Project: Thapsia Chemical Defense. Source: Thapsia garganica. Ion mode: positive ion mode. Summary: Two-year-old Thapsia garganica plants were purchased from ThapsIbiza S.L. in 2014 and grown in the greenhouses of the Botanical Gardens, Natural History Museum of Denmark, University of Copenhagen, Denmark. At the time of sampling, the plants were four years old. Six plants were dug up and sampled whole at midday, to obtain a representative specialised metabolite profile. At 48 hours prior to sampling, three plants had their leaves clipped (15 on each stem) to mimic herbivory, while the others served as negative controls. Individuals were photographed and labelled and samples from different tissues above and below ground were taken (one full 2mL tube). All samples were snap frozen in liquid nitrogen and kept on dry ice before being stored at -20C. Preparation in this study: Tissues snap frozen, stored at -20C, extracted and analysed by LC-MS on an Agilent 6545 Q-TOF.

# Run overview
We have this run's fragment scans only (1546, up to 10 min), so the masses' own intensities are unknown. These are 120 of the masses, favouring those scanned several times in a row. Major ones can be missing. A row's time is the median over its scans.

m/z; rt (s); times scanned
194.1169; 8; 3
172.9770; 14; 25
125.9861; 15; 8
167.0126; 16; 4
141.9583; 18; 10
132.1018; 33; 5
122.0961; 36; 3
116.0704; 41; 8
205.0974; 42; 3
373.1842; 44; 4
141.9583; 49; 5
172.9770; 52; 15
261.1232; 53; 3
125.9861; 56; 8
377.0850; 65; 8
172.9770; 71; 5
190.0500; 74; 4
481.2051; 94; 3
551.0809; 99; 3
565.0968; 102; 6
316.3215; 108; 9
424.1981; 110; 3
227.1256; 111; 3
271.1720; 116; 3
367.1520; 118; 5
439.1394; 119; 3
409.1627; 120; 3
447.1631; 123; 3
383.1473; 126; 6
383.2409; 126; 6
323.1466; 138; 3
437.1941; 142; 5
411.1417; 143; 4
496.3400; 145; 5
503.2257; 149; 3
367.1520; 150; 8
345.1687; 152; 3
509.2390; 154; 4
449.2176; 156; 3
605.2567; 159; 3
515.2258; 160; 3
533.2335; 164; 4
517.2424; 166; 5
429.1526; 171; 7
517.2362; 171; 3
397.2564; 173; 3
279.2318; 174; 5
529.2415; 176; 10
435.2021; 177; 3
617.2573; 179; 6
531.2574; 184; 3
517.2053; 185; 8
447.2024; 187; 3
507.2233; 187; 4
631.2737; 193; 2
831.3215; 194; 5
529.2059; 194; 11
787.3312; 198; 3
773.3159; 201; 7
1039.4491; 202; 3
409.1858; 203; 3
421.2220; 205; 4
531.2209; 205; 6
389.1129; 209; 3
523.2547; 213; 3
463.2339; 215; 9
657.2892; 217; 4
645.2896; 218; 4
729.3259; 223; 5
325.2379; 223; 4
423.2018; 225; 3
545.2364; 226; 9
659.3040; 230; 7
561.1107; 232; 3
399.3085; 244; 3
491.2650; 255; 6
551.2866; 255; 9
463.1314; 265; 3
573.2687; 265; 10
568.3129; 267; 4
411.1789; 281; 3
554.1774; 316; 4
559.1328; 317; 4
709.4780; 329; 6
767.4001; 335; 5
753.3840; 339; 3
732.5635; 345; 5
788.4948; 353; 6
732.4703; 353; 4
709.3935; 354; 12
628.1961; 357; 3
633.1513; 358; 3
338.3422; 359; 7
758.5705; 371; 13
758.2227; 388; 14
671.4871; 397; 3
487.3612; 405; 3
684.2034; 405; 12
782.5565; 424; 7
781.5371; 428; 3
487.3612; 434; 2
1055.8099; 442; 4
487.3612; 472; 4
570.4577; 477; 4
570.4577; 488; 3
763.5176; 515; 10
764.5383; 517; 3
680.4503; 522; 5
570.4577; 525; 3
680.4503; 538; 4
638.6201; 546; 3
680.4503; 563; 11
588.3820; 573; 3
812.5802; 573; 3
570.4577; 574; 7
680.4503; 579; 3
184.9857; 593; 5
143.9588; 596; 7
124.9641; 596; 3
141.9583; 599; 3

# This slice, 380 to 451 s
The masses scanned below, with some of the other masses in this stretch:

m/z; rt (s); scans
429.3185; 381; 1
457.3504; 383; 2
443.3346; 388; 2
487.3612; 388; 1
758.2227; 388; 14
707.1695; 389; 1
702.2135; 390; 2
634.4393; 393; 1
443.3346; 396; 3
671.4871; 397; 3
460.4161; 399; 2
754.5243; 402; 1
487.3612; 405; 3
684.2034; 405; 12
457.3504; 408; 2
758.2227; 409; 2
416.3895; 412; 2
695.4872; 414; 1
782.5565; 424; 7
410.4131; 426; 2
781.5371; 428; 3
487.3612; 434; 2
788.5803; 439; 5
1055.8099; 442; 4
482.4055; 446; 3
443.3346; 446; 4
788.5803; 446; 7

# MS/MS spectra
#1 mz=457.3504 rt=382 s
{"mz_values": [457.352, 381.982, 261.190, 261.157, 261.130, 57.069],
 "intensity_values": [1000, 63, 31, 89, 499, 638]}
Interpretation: Tentative composition C24H50NaO6+. A better scan would help confirm this. (p = 0.68).
Peak formulas, by exact mass:
  457.352 precursor
  261.130 C10H22NaO6+
  57.069 C4H9+
Chance of each structure for C24H50O6 [M+Na]+:
  CCCCCCCCCCCCCCOCCOCCOCCOCCOCCO 0.30
  none of these 0.70

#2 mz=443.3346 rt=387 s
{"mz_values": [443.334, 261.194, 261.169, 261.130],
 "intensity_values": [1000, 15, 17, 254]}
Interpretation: Tentative composition C23H48NaO6+. (p = 0.50).
Peak formulas, by exact mass:
  443.334 precursor
  261.169 C13H25O5+
  261.130 C10H22NaO6+
Chance of each structure for C23H48O6 [M+Na]+:
  2-[2-[2-[2-(2-tridecoxyethoxy)ethoxy]ethoxy]ethoxy]ethanol, CCCCCCCCCCCCCOCCOCCOCCOCCOCCO 0.27
  none of these 0.73

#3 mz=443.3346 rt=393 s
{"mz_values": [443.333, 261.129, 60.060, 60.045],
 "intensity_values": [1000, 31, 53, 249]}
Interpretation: Tentative composition C23H48NaO6+. A better scan would help confirm this.

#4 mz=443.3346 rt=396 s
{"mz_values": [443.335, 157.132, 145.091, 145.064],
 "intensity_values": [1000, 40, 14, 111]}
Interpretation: Tentative composition C23H48NaO6+. A better scan would help confirm this.

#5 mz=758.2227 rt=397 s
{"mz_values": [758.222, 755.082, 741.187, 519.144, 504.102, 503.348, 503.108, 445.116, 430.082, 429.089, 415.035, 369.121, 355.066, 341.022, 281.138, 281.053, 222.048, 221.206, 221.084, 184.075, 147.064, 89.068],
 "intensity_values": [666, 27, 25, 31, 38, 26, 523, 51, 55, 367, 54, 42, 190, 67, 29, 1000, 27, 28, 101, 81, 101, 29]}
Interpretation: Likely siloxane background ion. (p = 0.95)

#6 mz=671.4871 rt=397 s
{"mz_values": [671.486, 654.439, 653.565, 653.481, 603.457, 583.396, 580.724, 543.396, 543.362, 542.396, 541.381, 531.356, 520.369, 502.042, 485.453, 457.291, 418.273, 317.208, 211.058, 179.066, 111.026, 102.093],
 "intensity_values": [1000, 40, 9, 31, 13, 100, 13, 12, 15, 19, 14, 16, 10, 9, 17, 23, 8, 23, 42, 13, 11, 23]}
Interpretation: Tentative composition C39H68NaO7+. A better scan would help confirm this. (p = 0.67).
Peak formulas, by exact mass:
  671.486 precursor
  583.396 C34H56NaO6+ (C5H12O lost)
  543.362 C31H52NaO6+
  542.396 C32H55NaO5+•
  485.453 C30H61O4+
  457.291 C26H42NaO5+
  317.208 C18H30NaO3+
  211.058 C8H12NaO5+
Chance of each structure for C39H68O7 [M+Na]+:
  Uvaricin, CCCCCCCCCCC(OC(C)=O)C1CCC(C2CCC(C(O)CCCCCCCCCCCCC3=CC(C)OC3=O)O2)O1 0.11
  none of these 0.89

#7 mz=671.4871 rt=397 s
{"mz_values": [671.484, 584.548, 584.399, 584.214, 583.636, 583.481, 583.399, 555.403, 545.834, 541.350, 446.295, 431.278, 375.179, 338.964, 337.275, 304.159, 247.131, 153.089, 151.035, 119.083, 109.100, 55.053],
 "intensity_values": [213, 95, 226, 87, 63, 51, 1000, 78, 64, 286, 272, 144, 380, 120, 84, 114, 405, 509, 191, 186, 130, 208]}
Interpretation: Tentative composition C39H68NaO7+. A better scan would help confirm this. (p = 0.59).
Peak formulas, by exact mass:
  671.484 precursor
  583.399 C34H56NaO6+ (C5H12O lost)
  555.403 C33H56NaO5+
  541.350 C31H50NaO6+
  375.179 C19H28NaO6+
  337.275 C21H37O3+
  153.089 C7H14NaO2+
  109.100 C8H13+
  55.053 C4H7+
Chance of each structure for C39H68O7 [M+Na]+:
  Uvaricin, CCCCCCCCCCC(OC(C)=O)C1CCC(C2CCC(C(O)CCCCCCCCCCCCC3=CC(C)OC3=O)O2)O1 0.10
  none of these 0.90

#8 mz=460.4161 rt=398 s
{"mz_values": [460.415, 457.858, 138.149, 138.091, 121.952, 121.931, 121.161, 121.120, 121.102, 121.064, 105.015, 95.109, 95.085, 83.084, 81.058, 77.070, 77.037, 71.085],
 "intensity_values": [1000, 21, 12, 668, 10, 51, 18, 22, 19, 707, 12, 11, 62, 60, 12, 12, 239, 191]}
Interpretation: [M+H]+ of C30H53NO2; probably N-Docosanoyltyramine, CCCCCCCCCCCCCCCCCCCCCC(=O)NCCc1ccc(O)cc1 or a near isomer. (p = 0.74).
Peak formulas, by exact mass:
  460.415 precursor
  138.091 C8H12NO+
  121.064 C8H9O+
  95.085 C7H11+
  83.084 C6H11+
  77.037 C6H5+
  71.085 C5H11+
Chance of each structure for C30H53NO2 [M+H]+:
  N-Docosanoyltyramine, CCCCCCCCCCCCCCCCCCCCCC(=O)NCCc1ccc(O)cc1 0.43
  none of these 0.57

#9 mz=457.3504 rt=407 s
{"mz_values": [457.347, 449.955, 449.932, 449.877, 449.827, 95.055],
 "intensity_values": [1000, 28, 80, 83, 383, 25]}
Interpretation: Tentative composition C24H50NaO6+. A better scan would help confirm this.

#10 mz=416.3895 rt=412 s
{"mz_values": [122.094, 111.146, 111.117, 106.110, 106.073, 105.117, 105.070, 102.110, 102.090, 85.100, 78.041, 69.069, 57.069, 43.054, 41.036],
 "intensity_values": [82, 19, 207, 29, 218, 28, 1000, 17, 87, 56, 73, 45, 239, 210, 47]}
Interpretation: Tentative composition C28H50NO+. (p = 0.71).
Peak formulas, by exact mass:
  111.117 C8H15+
  105.070 C8H9+
  102.090 C5H12NO+
  85.100 C6H13+
  69.069 C5H9+
  57.069 C4H9+
  43.054 C3H7+

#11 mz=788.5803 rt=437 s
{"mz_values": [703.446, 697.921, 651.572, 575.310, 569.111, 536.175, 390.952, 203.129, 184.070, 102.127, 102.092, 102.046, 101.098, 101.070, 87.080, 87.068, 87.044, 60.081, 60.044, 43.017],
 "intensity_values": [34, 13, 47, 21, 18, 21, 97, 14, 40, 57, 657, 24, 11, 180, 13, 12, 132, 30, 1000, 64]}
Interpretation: Low-mass fragments fit 102.127 C6H16N+, 102.092 C5H12NO+, 101.070 C4H9N2O+, 87.044 C4H7O2+, 60.044 C2H6NO+, 43.017 C2H3O+. No confident formula. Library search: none.

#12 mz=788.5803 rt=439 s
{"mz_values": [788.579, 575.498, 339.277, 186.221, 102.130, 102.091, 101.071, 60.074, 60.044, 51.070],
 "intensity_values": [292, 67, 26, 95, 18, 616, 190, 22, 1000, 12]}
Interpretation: Low-mass fragments fit 101.071 C4H9N2O+, 60.044 C2H6NO+. No confident formula. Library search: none.

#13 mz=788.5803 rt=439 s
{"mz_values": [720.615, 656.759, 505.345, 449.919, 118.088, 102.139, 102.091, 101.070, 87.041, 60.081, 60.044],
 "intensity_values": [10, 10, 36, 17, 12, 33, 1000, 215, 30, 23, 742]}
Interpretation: Low-mass fragments fit 101.070 C4H9N2O+, 60.044 C2H6NO+. No confident formula. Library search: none.

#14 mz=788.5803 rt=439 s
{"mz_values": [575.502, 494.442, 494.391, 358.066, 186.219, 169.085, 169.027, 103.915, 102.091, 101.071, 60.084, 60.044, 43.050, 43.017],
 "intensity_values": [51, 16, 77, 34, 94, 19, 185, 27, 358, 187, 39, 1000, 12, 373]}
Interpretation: Low-mass fragments fit 101.071 C4H9N2O+, 60.044 C2H6NO+, 43.017 C2H3O+. No confident formula. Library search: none.

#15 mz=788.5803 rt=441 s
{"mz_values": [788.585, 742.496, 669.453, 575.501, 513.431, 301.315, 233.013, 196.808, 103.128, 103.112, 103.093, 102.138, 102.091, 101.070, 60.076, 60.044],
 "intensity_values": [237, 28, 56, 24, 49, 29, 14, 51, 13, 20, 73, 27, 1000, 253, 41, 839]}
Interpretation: Low-mass fragments fit 101.070 C4H9N2O+, 60.044 C2H6NO+. No confident formula. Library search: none.

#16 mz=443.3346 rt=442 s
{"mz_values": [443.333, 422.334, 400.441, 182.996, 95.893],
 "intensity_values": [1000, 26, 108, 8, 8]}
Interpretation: Tentative composition C23H48NaO6+. A better scan would help confirm this.

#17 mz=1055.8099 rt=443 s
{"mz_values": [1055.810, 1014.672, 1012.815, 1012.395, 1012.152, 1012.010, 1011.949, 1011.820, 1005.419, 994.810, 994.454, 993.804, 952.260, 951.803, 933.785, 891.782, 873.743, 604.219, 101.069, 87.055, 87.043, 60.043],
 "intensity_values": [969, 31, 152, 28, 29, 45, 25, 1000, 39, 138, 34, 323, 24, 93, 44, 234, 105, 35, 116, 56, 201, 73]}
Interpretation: Losses from the precursor: CO2 to 1011.820. Low-mass fragments fit 87.055 C3H7N2O+. No confident formula. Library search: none.

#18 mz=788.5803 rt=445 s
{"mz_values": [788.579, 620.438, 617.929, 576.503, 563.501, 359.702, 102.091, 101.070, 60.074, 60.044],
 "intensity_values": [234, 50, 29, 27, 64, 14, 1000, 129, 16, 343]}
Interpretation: Low-mass fragments fit 101.070 C4H9N2O+, 60.044 C2H6NO+. No confident formula. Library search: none.

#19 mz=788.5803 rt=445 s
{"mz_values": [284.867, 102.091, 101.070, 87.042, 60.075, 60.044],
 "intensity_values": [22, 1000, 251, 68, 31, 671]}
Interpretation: Low-mass fragments fit 101.070 C4H9N2O+, 60.044 C2H6NO+. No confident formula. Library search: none.

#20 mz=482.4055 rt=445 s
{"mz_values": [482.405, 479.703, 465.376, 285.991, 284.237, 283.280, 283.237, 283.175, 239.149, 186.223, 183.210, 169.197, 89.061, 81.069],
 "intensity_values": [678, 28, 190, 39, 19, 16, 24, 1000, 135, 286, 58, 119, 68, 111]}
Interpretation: Composition C25H56NO7+; not identified further. A better scan would help confirm this. (p = 0.92).
Peak formulas, by exact mass:
  482.405 precursor
  465.376 C25H53O7+ (NH3 lost)
  283.175 C12H27O7+
  239.149 C10H23O6+
  186.223 C12H28N+
  183.210 C13H27+
  81.069 C6H9+

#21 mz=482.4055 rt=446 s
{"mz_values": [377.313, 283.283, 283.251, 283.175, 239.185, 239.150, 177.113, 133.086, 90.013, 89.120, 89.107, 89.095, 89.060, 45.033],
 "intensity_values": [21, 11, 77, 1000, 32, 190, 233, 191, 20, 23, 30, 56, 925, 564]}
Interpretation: Ion C25H56NO7+, likely [M+NH4]+ of C25H52O7; structure open. (p = 0.85).
Peak formulas, by exact mass:
  283.175 C12H27O7+
  239.150 C10H23O6+
  89.095 C5H13O+
  45.033 C2H5O+
Chance of each structure for C25H52O7 [M+NH4]+:
  CCCCCCCCCCCCCOCCOCCOCCOCCOCCOCCO 0.12
  CCCCCCCCCCCC(C)OCCOCCOCCOCCOCCOCCO (in silico) 0.07
  none of these 0.81

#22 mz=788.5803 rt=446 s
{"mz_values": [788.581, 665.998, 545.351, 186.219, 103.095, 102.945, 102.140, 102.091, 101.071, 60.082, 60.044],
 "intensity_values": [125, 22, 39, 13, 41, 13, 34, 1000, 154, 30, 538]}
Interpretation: Low-mass fragments fit 101.071 C4H9N2O+, 60.044 C2H6NO+. No confident formula. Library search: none.

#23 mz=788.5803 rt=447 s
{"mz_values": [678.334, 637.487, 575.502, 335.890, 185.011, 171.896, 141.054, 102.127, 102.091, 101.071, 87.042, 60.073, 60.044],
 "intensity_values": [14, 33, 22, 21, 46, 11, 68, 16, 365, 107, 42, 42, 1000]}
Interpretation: Low-mass fragments fit 101.071 C4H9N2O+, 60.044 C2H6NO+. No confident formula. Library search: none.

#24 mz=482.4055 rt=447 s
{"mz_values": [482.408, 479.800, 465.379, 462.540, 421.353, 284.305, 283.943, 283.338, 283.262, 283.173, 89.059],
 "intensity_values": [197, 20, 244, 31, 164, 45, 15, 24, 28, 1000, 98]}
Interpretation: Ion C25H56NO7+, likely [M+NH4]+ of C25H52O7; structure open. (p = 0.89).
Peak formulas, by exact mass:
  482.408 precursor
  465.379 C25H53O7+ (NH3 lost)
  421.353 C23H49O6+ (C2H7NO lost)
  283.173 C12H27O7+
Chance of each structure for C25H52O7 [M+NH4]+:
  CCCCCCCCCCCCCOCCOCCOCCOCCOCCOCCO 0.22
  CCCCCCCCCCCC(C)OCCOCCOCCOCCOCCOCCO (in silico) 0.10
  none of these 0.68

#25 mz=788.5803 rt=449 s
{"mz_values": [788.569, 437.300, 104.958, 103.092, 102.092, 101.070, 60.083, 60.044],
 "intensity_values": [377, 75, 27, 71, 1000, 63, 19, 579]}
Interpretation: Low-mass fragments fit 101.070 C4H9N2O+, 60.044 C2H6NO+. No confident formula. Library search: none.

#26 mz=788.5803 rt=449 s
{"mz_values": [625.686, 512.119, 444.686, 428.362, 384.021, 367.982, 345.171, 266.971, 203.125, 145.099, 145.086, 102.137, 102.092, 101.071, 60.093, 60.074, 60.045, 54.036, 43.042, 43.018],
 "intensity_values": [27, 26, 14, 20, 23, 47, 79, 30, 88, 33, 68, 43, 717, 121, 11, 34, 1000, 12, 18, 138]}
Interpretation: Low-mass fragments fit 102.092 C5H12NO+, 101.071 C4H9N2O+, 60.045 C2H6NO+, 43.018 C2H3O+. No confident formula. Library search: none.

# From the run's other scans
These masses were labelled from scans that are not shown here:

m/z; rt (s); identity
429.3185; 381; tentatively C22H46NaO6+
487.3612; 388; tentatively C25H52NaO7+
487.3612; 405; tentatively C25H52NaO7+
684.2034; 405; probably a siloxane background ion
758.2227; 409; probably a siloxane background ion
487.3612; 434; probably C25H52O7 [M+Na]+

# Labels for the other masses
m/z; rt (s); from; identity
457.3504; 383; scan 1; tentatively C24H50NaO6+
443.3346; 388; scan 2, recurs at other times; tentatively C23H48NaO6+ (perhaps background, or a peak's tail)
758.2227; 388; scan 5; probably a siloxane background ion
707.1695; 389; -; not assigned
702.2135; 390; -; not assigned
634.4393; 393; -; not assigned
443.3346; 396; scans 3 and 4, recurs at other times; tentatively C23H48NaO6+ (perhaps background, or a peak's tail)
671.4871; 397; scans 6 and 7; tentatively C39H68NaO7+
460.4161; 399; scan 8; likely N-Docosanoyltyramine or an isomer, C30H53NO2 [M+H]+
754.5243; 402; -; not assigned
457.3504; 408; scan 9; tentatively C24H50NaO6+
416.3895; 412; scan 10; tentatively C28H50NO+
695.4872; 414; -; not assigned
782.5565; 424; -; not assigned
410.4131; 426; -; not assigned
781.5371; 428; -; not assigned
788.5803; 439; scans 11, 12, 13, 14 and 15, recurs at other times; not assigned (perhaps background, or a peak's tail)
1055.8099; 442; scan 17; not assigned
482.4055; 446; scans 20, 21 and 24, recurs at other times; probably C25H52O7 [M+NH4]+ (perhaps background, or a peak's tail)
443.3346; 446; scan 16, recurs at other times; tentatively C23H48NaO6+ (perhaps background, or a peak's tail)
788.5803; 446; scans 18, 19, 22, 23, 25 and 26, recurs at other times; not assigned (perhaps background, or a peak's tail)